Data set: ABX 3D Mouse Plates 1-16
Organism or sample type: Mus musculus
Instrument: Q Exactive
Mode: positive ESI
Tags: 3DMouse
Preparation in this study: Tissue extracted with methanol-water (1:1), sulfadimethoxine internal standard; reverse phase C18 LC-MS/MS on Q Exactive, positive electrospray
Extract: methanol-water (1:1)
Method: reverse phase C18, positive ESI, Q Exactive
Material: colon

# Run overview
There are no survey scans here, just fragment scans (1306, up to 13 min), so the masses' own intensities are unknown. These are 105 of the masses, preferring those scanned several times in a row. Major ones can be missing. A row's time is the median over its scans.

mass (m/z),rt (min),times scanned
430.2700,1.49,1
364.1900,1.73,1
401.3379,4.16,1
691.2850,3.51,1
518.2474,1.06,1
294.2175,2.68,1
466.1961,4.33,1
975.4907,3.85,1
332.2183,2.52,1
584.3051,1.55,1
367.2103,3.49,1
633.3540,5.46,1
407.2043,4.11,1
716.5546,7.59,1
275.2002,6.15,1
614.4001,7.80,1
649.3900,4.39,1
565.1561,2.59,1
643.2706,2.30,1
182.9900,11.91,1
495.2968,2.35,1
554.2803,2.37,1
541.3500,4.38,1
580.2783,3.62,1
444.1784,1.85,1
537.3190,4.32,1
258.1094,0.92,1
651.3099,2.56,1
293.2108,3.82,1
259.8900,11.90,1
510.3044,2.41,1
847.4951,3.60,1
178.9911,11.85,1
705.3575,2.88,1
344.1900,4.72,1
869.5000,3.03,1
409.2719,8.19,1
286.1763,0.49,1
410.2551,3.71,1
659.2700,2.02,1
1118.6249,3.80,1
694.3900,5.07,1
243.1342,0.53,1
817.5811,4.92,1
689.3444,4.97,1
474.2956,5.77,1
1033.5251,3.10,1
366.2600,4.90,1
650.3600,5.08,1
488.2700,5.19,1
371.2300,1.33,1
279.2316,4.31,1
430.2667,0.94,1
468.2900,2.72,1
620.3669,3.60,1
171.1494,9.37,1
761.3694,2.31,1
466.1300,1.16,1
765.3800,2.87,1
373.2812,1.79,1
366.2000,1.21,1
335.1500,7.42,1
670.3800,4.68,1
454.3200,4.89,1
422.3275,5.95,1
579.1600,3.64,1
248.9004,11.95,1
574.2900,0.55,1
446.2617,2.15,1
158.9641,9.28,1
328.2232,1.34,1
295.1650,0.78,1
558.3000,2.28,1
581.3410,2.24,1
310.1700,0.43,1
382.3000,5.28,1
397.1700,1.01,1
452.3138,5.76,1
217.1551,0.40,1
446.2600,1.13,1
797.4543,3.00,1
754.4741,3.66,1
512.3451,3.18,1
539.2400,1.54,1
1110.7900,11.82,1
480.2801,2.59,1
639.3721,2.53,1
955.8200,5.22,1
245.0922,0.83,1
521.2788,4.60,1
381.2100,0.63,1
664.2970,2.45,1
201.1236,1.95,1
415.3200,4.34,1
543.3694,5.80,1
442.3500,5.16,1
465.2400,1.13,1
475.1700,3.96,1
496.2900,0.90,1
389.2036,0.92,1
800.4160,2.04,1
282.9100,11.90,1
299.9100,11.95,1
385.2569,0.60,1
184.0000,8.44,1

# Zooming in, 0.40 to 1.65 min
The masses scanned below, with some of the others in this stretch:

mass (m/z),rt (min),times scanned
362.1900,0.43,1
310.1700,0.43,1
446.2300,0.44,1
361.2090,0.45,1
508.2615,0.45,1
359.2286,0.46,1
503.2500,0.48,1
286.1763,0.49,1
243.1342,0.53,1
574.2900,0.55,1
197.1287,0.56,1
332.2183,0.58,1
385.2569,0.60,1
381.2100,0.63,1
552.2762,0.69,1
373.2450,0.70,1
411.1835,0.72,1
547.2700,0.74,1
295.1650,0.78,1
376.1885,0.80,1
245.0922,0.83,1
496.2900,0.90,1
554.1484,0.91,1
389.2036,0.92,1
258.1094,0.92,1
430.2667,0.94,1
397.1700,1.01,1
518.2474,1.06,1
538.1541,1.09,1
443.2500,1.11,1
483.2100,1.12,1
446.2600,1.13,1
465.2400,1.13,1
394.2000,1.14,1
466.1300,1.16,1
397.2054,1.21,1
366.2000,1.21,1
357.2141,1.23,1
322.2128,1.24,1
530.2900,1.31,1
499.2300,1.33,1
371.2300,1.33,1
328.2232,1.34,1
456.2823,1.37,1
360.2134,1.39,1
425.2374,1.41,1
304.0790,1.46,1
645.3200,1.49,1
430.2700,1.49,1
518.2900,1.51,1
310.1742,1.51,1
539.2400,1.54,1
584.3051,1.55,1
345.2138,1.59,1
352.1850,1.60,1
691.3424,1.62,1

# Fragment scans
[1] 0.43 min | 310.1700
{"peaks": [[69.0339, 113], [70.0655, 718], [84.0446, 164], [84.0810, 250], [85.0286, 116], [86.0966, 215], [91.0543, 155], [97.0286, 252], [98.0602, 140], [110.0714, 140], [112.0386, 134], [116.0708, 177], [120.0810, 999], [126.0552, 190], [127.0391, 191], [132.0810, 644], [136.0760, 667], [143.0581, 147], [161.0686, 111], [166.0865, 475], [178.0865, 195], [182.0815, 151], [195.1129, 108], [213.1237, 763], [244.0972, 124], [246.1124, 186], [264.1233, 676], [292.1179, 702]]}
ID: Ion formula probably C12H25N2O7+. What was isolated is the M+1 isotope of that ion. (p = 0.57)

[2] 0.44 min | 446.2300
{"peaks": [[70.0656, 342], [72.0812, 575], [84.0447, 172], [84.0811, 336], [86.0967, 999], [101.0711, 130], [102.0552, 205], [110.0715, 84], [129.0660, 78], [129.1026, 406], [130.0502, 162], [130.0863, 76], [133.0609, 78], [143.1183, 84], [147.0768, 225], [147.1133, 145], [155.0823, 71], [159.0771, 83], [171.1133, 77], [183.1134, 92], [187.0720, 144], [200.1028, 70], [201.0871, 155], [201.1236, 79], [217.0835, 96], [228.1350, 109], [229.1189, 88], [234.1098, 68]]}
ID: Fragments with one fitting formula: 171.1133 C8H15N2O2+, 159.0771 C6H11N2O3+, 147.1133 C6H15N2O2+, 147.0768 C5H11N2O3+, 143.1183 C7H15N2O+, 130.0502 C5H8NO3+, 129.0660 C5H9N2O2+, 110.0715 C5H8N3+, 102.0552 C4H8NO2+, 101.0711 C4H9N2O+, 86.0967 C5H12N+, 84.0811 C5H10N+, 84.0447 C4H6NO+, 72.0812 C4H10N+, 70.0656 C4H8N+. Possible markers: 86.0967 (leucine or isoleucine immonium), 84.0811 (lysine or pipecolate immonium), 84.0447 (glutamate or glutamine fragment). Ranked ion formulas (unconfirmed): C23H32N3O6+, score 0.13. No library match.

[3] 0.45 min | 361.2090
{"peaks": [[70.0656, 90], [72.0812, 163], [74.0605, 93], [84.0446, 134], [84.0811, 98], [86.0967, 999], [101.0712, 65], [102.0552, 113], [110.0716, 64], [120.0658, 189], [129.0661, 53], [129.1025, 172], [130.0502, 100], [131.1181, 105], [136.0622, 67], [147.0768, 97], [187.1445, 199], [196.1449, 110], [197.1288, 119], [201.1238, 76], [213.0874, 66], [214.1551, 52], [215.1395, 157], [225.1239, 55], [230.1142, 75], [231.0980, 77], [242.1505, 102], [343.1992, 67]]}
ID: Tentatively Leu-Gln-Thr, CC(C)CC(N)C(=O)NC(CCC(N)=O)C(=O)NC(C(=O)O)C(C)O or a related isomer (C15H28N4O6, [M+H]+). (p = 0.52).
Possible structures for C15H28N4O6 [M+H]+ (probability): Leu-Gln-Thr, CC(C)CC(N)C(=O)NC(CCC(N)=O)C(=O)NC(C(=O)O)C(C)O: 33%; Leu-Thr-Gln, CC(C)CC(N)C(=O)NC(C(=O)NC(CCC(N)=O)C(=O)O)C(C)O: 5%; Ile-Gln-Thr, CCC(C)C(N)C(=O)NC(CCC(N)=O)C(=O)NC(C(=O)O)C(C)O: 5%; not listed: 57%
Peak formulas, by exact mass: 70.0656: C4H8N+; 72.0812: C4H10N+; 74.0605: C3H8NO+; 84.0446: C4H6NO+; 84.0811: C5H10N+; 86.0967: C5H12N+; 101.0712: C4H9N2O+; 102.0552: C4H8NO2+; 110.0716: C5H8N3+; 129.0661: C5H9N2O2+; 130.0502: C5H8NO3+; 131.1181: C6H15N2O+; 147.0768: C5H11N2O3+; 187.1445: C9H19N2O2+; 196.1449: C10H18N3O+; 197.1288: C10H17N2O2+; 201.1238: C9H17N2O3+; 213.0874: C9H13N2O4+; 214.1551: C10H20N3O2+; 215.1395: C10H19N2O3+; 225.1239: C11H17N2O3+; 230.1142: C9H16N3O4+; 231.0980: C9H15N2O5+; 242.1505: C11H20N3O3+; 343.1992: C15H27N4O5+

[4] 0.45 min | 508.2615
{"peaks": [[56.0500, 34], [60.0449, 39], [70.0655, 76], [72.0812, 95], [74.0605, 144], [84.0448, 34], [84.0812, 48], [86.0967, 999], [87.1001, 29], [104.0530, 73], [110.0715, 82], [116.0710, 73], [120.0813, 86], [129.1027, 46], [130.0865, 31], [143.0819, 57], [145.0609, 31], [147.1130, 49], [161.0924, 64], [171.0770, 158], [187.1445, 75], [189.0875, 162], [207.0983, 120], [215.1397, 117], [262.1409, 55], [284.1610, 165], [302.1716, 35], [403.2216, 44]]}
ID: Ion C20H38N5O10+, likely [M+H]+ of C20H37N5O10; structure open. (p = 0.86).
Peak formulas, by exact mass: 70.0655: C4H8N+; 72.0812: C4H10N+; 74.0605: C3H8NO+; 84.0812: C5H10N+; 86.0967: C5H12N+; 110.0715: C5H8N3+; 116.0710: C5H10NO2+; 143.0819: C6H11N2O2+; 147.1130: C6H15N2O2+; 161.0924: C6H13N2O3+; 171.0770: C7H11N2O3+; 187.1445: C9H19N2O2+; 189.0875: C7H13N2O4+; 207.0983: C7H15N2O5+; 215.1397: C10H19N2O3+; 262.1409: C10H20N3O5+; 284.1610: C13H22N3O4+

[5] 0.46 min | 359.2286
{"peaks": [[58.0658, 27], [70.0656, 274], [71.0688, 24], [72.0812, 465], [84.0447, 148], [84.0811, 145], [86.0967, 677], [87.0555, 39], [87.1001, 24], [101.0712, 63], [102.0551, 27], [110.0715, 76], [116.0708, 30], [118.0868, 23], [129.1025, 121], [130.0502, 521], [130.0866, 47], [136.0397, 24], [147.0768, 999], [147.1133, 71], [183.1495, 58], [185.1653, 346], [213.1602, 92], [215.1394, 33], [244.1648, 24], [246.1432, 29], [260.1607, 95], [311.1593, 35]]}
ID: Tentatively Leu-Val-Gln, CC(C)CC(N)C(=O)NC(C(=O)NC(CCC(N)=O)C(=O)O)C(C)C or a related isomer (C16H30N4O5, [M+H]+). (p = 0.51). Likely class: Polypeptides.
Peak formulas, by exact mass: 70.0656: C4H8N+; 72.0812: C4H10N+; 84.0447: C4H6NO+; 84.0811: C5H10N+; 86.0967: C5H12N+; 101.0712: C4H9N2O+; 110.0715: C5H8N3+; 130.0502: C5H8NO3+; 130.0866: C6H12NO2+; 147.0768: C5H11N2O3+; 147.1133: C6H15N2O2+; 183.1495: C10H19N2O+; 185.1653: C10H21N2O+; 213.1602: C11H21N2O2+; 260.1607: C11H22N3O4+

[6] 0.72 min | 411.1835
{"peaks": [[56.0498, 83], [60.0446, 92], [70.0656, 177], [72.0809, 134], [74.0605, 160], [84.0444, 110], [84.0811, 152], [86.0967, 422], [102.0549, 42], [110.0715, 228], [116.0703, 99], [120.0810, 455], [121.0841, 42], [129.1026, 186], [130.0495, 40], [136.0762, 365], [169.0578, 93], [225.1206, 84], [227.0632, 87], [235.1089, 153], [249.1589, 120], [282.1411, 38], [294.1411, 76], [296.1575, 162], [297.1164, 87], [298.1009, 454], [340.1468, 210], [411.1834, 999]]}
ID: Fragments with one fitting formula: 136.0762 C8H10NO+, 130.0495 C5H8NO3+, 116.0703 C5H10NO2+, 110.0715 C5H8N3+, 102.0549 C4H8NO2+, 86.0967 C5H12N+, 84.0811 C5H10N+, 84.0444 C4H6NO+, 74.0605 C3H8NO+, 72.0809 C4H10N+, 70.0656 C4H8N+, 60.0446 C2H6NO+, 56.0498 C3H6N+. Possible markers: 136.0762 (tyrosine immonium), 110.0715 (histidine immonium), 86.0967 (leucine or isoleucine immonium). Formula: undetermined. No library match.

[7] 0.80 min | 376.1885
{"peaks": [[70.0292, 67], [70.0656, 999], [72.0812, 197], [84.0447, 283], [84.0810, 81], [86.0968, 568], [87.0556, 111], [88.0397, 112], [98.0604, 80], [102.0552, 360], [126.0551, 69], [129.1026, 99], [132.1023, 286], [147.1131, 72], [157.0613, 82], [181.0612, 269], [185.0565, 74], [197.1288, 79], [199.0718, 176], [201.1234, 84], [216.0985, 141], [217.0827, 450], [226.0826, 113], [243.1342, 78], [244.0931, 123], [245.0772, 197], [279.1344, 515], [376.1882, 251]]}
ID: Tentatively Pro-Pro-Tyr, O=C(O)C(Cc1ccc(O)cc1)NC(=O)C1CCCN1C(=O)C1CCCN1 or a related isomer (C19H25N3O5, [M+H]+). This scan alone may not settle the call. (p = 0.53).
Peak formulas, by exact mass: 70.0292: C3H4NO+; 70.0656: C4H8N+; 72.0812: C4H10N+; 84.0447: C4H6NO+; 84.0810: C5H10N+; 86.0968: C5H12N+; 87.0556: C3H7N2O+; 88.0397: C3H6NO2+; 98.0604: C5H8NO+; 102.0552: C4H8NO2+; 126.0551: C6H8NO2+; 132.1023: C6H14NO2+; 147.1131: C6H15N2O2+; 157.0613: C6H9N2O3+; 181.0612: C8H9N2O3+; 185.0565: C7H9N2O4+; 197.1288: C10H17N2O2+; 199.0718: C8H11N2O4+; 201.1234: C9H17N2O3+; 216.0985: C8H14N3O4+; 217.0827: C8H13N2O5+; 226.0826: C9H12N3O4+; 243.1342: C11H19N2O4+; 244.0931: C9H14N3O5+; 279.1344: C14H19N2O4+; 376.1882: precursor

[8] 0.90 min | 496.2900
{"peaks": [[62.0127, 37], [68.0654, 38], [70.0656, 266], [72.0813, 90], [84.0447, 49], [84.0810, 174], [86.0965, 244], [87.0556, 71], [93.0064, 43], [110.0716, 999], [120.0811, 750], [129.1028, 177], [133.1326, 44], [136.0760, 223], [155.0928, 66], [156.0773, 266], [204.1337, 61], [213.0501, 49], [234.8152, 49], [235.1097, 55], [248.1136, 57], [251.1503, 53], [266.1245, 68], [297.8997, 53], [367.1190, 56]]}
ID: Fragments with one fitting formula: 155.0928 C6H11N4O+, 136.0760 C8H10NO+, 110.0716 C5H8N3+, 87.0556 C3H7N2O+, 86.0965 C5H12N+, 84.0810 C5H10N+, 72.0813 C4H10N+, 70.0656 C4H8N+. Possible markers: 136.0760 (tyrosine immonium), 110.0716 (histidine immonium), 86.0965 (leucine or isoleucine immonium). Formula: undetermined. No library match.

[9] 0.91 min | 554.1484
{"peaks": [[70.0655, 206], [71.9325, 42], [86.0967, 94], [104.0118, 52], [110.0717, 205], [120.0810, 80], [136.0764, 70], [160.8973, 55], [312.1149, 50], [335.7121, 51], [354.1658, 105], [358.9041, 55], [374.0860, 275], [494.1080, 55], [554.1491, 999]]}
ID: Neutral losses: C6H12O6 to 374.0860. Fragments with one fitting formula: 136.0764 C8H10NO+, 86.0967 C5H12N+, 70.0655 C4H8N+. Possible markers: 136.0764 (tyrosine immonium), 86.0967 (leucine or isoleucine immonium), 70.0655 (proline immonium). Formula: undetermined. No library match.

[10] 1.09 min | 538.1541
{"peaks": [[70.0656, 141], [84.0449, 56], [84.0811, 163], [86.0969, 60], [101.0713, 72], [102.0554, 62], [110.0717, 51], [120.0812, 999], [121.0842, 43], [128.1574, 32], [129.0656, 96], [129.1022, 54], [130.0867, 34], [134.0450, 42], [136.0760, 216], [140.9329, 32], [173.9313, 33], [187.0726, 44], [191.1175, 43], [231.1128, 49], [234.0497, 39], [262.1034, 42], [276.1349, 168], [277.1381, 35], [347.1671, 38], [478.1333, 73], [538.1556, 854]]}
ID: Fragments with one fitting formula: 136.0760 C8H10NO+, 129.0656 C5H9N2O2+, 102.0554 C4H8NO2+, 101.0713 C4H9N2O+, 86.0969 C5H12N+, 84.0811 C5H10N+, 84.0449 C4H6NO+, 70.0656 C4H8N+. Possible markers: 136.0760 (tyrosine immonium), 84.0811 (lysine or pipecolate immonium). Formula: undetermined. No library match.

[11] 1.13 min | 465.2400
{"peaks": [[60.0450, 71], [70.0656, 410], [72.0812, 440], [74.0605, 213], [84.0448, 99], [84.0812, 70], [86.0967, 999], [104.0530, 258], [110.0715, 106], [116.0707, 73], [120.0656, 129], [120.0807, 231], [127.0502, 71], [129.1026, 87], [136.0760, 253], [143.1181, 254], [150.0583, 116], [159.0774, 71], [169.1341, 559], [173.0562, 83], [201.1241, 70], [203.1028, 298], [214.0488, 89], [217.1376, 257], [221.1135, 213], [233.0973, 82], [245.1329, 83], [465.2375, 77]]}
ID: Fragments with one fitting formula: 173.0562 C6H9N2O4+, 169.1341 C9H17N2O+, 143.1181 C7H15N2O+, 136.0760 C8H10NO+, 127.0502 C5H7N2O2+, 116.0707 C5H10NO2+, 110.0715 C5H8N3+, 86.0967 C5H12N+, 84.0812 C5H10N+, 84.0448 C4H6NO+, 74.0605 C3H8NO+, 72.0812 C4H10N+, 70.0656 C4H8N+, 60.0450 C2H6NO+. Possible markers: 136.0760 (tyrosine immonium), 86.0967 (leucine or isoleucine immonium), 70.0656 (proline immonium). Formula: undetermined. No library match.

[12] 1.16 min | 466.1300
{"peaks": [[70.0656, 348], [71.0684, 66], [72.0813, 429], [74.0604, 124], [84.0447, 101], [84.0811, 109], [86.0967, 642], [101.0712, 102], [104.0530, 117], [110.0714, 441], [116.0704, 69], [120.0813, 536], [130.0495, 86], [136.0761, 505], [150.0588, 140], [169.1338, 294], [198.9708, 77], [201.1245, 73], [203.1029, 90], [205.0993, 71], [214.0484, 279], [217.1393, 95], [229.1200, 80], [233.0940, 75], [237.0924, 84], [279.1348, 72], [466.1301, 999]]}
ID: Fragments with one fitting formula: 136.0761 C8H10NO+, 130.0495 C5H8NO3+, 116.0704 C5H10NO2+, 110.0714 C5H8N3+, 101.0712 C4H9N2O+, 86.0967 C5H12N+, 84.0811 C5H10N+, 84.0447 C4H6NO+, 74.0604 C3H8NO+, 72.0813 C4H10N+, 70.0656 C4H8N+. Possible markers: 136.0761 (tyrosine immonium), 110.0714 (histidine immonium), 86.0967 (leucine or isoleucine immonium). Formula: undetermined. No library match.

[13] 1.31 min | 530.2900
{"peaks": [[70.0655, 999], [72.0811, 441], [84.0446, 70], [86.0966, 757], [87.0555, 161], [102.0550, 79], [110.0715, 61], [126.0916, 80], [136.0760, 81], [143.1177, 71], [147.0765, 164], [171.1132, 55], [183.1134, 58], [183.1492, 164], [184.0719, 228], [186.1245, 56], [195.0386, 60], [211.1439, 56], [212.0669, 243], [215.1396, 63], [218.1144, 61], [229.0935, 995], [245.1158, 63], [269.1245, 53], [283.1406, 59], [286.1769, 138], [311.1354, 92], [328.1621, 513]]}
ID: Fragments with one fitting formula: 147.0765 C5H11N2O3+, 136.0760 C8H10NO+, 126.0916 C7H12NO+, 110.0715 C5H8N3+, 102.0550 C4H8NO2+, 87.0555 C3H7N2O+, 86.0966 C5H12N+, 84.0446 C4H6NO+, 72.0811 C4H10N+, 70.0655 C4H8N+. Possible markers: 70.0655 (proline immonium). Ranked ion formulas (unconfirmed): C25H44N3O7S+, score 0.14. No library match.

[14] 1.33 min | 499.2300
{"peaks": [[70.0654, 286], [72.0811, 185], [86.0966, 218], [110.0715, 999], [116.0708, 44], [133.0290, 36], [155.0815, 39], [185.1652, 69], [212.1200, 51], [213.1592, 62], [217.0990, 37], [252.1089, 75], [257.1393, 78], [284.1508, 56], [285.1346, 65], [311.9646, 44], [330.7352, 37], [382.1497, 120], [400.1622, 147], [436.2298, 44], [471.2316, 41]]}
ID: Ion formula probably C24H31N6O6+. (p = 0.74).
Peak formulas, by exact mass: 70.0654: C4H8N+; 72.0811: C4H10N+; 86.0966: C5H12N+; 110.0715: C5H8N3+; 116.0708: C5H10NO2+; 185.1652: C10H21N2O+; 252.1089: C10H14N5O3+; 400.1622: C19H22N5O5+

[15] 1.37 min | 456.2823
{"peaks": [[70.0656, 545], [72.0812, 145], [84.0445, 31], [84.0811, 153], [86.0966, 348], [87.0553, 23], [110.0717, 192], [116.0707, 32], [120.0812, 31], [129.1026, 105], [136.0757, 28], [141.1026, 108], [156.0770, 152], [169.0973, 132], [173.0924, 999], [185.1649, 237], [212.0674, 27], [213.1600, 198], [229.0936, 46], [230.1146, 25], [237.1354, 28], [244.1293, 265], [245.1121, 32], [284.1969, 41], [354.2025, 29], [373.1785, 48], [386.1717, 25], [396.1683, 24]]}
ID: Ion formula probably C21H38N5O6+. (p = 0.65).
Peak formulas, by exact mass: 70.0656: C4H8N+; 72.0812: C4H10N+; 84.0811: C5H10N+; 86.0966: C5H12N+; 110.0717: C5H8N3+; 141.1026: C7H13N2O+; 156.0770: C6H10N3O2+; 169.0973: C8H13N2O2+; 173.0924: C7H13N2O3+; 185.1649: C10H21N2O+; 213.1600: C11H21N2O2+; 229.0936: C8H13N4O4+; 244.1293: C10H18N3O4+; 284.1969: C14H26N3O3+

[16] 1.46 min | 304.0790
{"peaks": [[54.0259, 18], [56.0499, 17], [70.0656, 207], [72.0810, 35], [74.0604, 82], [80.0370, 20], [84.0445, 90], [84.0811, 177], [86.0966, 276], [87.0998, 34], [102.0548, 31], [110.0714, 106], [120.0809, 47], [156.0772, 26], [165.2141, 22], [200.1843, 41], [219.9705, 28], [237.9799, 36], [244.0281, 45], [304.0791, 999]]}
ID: Fragments with one fitting formula: 110.0714 C5H8N3+, 102.0548 C4H8NO2+, 86.0966 C5H12N+, 84.0811 C5H10N+, 84.0445 C4H6NO+, 74.0604 C3H8NO+, 72.0810 C4H10N+, 70.0656 C4H8N+, 56.0499 C3H6N+. Possible markers: 110.0714 (histidine immonium), 86.0966 (leucine or isoleucine immonium), 84.0811 (lysine or pipecolate immonium). Ranked ion formulas (unconfirmed): C11H18N3O3S2+, score 0.28. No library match.

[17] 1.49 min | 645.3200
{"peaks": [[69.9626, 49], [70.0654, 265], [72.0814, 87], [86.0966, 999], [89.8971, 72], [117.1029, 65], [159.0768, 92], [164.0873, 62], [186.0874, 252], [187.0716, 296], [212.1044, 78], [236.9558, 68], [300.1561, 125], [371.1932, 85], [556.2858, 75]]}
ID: Ion formula probably C26H45N8O11+. (p = 0.62).
Peak formulas, by exact mass: 70.0654: C4H8N+; 72.0814: C4H10N+; 86.0966: C5H12N+; 117.1029: C5H13N2O+; 159.0768: C6H11N2O3+; 186.0874: C7H12N3O3+; 187.0716: C7H11N2O4+; 212.1044: C9H14N3O3+

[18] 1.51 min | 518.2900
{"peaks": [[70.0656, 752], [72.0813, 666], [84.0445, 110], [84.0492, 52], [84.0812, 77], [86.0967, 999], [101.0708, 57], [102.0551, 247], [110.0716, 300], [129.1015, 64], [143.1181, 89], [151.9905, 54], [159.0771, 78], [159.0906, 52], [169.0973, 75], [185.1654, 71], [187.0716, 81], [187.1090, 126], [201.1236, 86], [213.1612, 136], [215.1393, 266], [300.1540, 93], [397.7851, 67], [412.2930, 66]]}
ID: Fragments with one fitting formula: 159.0771 C6H11N2O3+, 110.0716 C5H8N3+, 102.0551 C4H8NO2+, 101.0708 C4H9N2O+, 86.0967 C5H12N+, 84.0812 C5H10N+, 84.0445 C4H6NO+, 72.0813 C4H10N+, 70.0656 C4H8N+. Possible markers: 110.0716 (histidine immonium), 86.0967 (leucine or isoleucine immonium), 70.0656 (proline immonium). Formula: undetermined. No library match.

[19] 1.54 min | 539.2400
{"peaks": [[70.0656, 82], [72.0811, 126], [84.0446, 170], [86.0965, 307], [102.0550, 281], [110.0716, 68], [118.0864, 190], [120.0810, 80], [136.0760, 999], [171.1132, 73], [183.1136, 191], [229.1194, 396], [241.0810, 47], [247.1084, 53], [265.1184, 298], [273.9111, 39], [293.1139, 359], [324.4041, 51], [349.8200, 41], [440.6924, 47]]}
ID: Fragments with one fitting formula: 171.1132 C8H15N2O2+, 136.0760 C8H10NO+, 118.0864 C5H12NO2+, 110.0716 C5H8N3+, 102.0550 C4H8NO2+, 86.0965 C5H12N+, 84.0446 C4H6NO+, 72.0811 C4H10N+, 70.0656 C4H8N+. Possible markers: 136.0760 (tyrosine immonium), 86.0965 (leucine or isoleucine immonium), 84.0446 (glutamate or glutamine fragment). Ranked ion formulas (unconfirmed): C29H35N2O8+, score 0.12. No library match.

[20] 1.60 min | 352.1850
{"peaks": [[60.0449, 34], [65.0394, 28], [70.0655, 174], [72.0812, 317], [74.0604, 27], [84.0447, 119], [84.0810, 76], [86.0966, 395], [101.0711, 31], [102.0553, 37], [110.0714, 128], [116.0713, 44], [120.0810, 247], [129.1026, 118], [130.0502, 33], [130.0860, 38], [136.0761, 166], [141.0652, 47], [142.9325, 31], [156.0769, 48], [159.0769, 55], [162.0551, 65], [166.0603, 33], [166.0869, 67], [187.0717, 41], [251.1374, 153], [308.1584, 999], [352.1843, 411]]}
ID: Ion formula probably C15H27N3NaO5+. (p = 0.59).
Peak formulas, by exact mass: 70.0655: C4H8N+; 72.0812: C4H10N+; 84.0447: C4H6NO+; 84.0810: C5H10N+; 86.0966: C5H12N+; 110.0714: C5H8N3+; 116.0713: C5H10NO2+; 136.0761: C8H10NO+; 141.0652: C6H9N2O2+; 156.0769: C6H10N3O2+; 159.0769: C6H11N2O3+; 162.0551: C9H8NO2+; 166.0869: C9H12NO2+; 187.0717: C7H11N2O4+; 251.1374: C11H20N2NaO3+; 308.1584: C13H23N3NaO4+; 352.1843: precursor

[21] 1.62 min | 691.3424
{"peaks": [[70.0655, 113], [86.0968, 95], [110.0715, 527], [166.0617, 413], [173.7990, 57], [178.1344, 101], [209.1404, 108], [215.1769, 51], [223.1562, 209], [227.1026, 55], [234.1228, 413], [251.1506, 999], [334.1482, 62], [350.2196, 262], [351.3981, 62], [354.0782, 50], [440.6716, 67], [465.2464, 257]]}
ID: Fragments with one fitting formula: 110.0715 C5H8N3+, 86.0968 C5H12N+, 70.0655 C4H8N+. Possible markers: 110.0715 (histidine immonium). Formula: undetermined. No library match.

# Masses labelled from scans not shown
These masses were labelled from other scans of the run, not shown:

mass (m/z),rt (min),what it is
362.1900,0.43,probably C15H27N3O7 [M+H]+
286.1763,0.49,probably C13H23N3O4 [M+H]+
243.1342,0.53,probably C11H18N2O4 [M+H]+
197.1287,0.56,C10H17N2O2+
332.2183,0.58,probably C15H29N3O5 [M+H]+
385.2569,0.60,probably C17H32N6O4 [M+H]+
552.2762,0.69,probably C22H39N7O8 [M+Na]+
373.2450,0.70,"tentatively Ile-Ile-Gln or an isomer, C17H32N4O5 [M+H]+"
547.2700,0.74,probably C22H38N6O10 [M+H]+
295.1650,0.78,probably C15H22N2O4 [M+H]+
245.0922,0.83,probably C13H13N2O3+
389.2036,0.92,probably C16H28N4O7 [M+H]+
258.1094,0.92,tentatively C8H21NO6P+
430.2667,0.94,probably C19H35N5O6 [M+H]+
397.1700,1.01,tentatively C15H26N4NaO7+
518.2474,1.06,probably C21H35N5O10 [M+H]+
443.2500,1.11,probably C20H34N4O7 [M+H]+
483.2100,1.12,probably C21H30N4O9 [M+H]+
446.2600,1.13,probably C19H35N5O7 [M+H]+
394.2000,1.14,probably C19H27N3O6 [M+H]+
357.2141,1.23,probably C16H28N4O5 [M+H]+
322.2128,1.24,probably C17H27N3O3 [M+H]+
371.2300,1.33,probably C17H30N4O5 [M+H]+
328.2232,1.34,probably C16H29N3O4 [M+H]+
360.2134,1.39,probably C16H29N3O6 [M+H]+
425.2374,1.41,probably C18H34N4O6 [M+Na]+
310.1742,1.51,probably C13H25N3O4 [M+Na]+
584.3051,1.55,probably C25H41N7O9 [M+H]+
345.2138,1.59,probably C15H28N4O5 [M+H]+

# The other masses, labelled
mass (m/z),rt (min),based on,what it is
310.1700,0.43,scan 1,perhaps an isotope peak of C12H25N2O7+
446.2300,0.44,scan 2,unassigned
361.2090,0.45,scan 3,"tentatively Leu-Gln-Thr or an isomer, C15H28N4O6 [M+H]+"
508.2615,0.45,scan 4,probably C20H37N5O10 [M+H]+
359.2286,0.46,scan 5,"tentatively Leu-Val-Gln or an isomer, C16H30N4O5 [M+H]+"
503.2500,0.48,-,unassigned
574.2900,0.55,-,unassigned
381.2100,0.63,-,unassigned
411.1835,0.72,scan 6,unassigned
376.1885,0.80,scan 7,"tentatively Pro-Pro-Tyr or an isomer, C19H25N3O5 [M+H]+"
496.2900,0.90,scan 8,unassigned
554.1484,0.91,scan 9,unassigned
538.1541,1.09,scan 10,unassigned
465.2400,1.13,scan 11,unassigned
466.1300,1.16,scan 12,unassigned
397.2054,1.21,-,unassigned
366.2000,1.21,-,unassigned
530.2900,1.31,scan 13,unassigned
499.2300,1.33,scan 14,tentatively C24H31N6O6+
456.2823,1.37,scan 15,tentatively C21H38N5O6+
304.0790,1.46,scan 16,unassigned
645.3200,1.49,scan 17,tentatively C26H45N8O11+
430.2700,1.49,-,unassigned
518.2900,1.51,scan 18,unassigned
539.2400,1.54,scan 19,unassigned
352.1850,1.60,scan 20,tentatively C15H27N3NaO5+
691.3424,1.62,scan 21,unassigned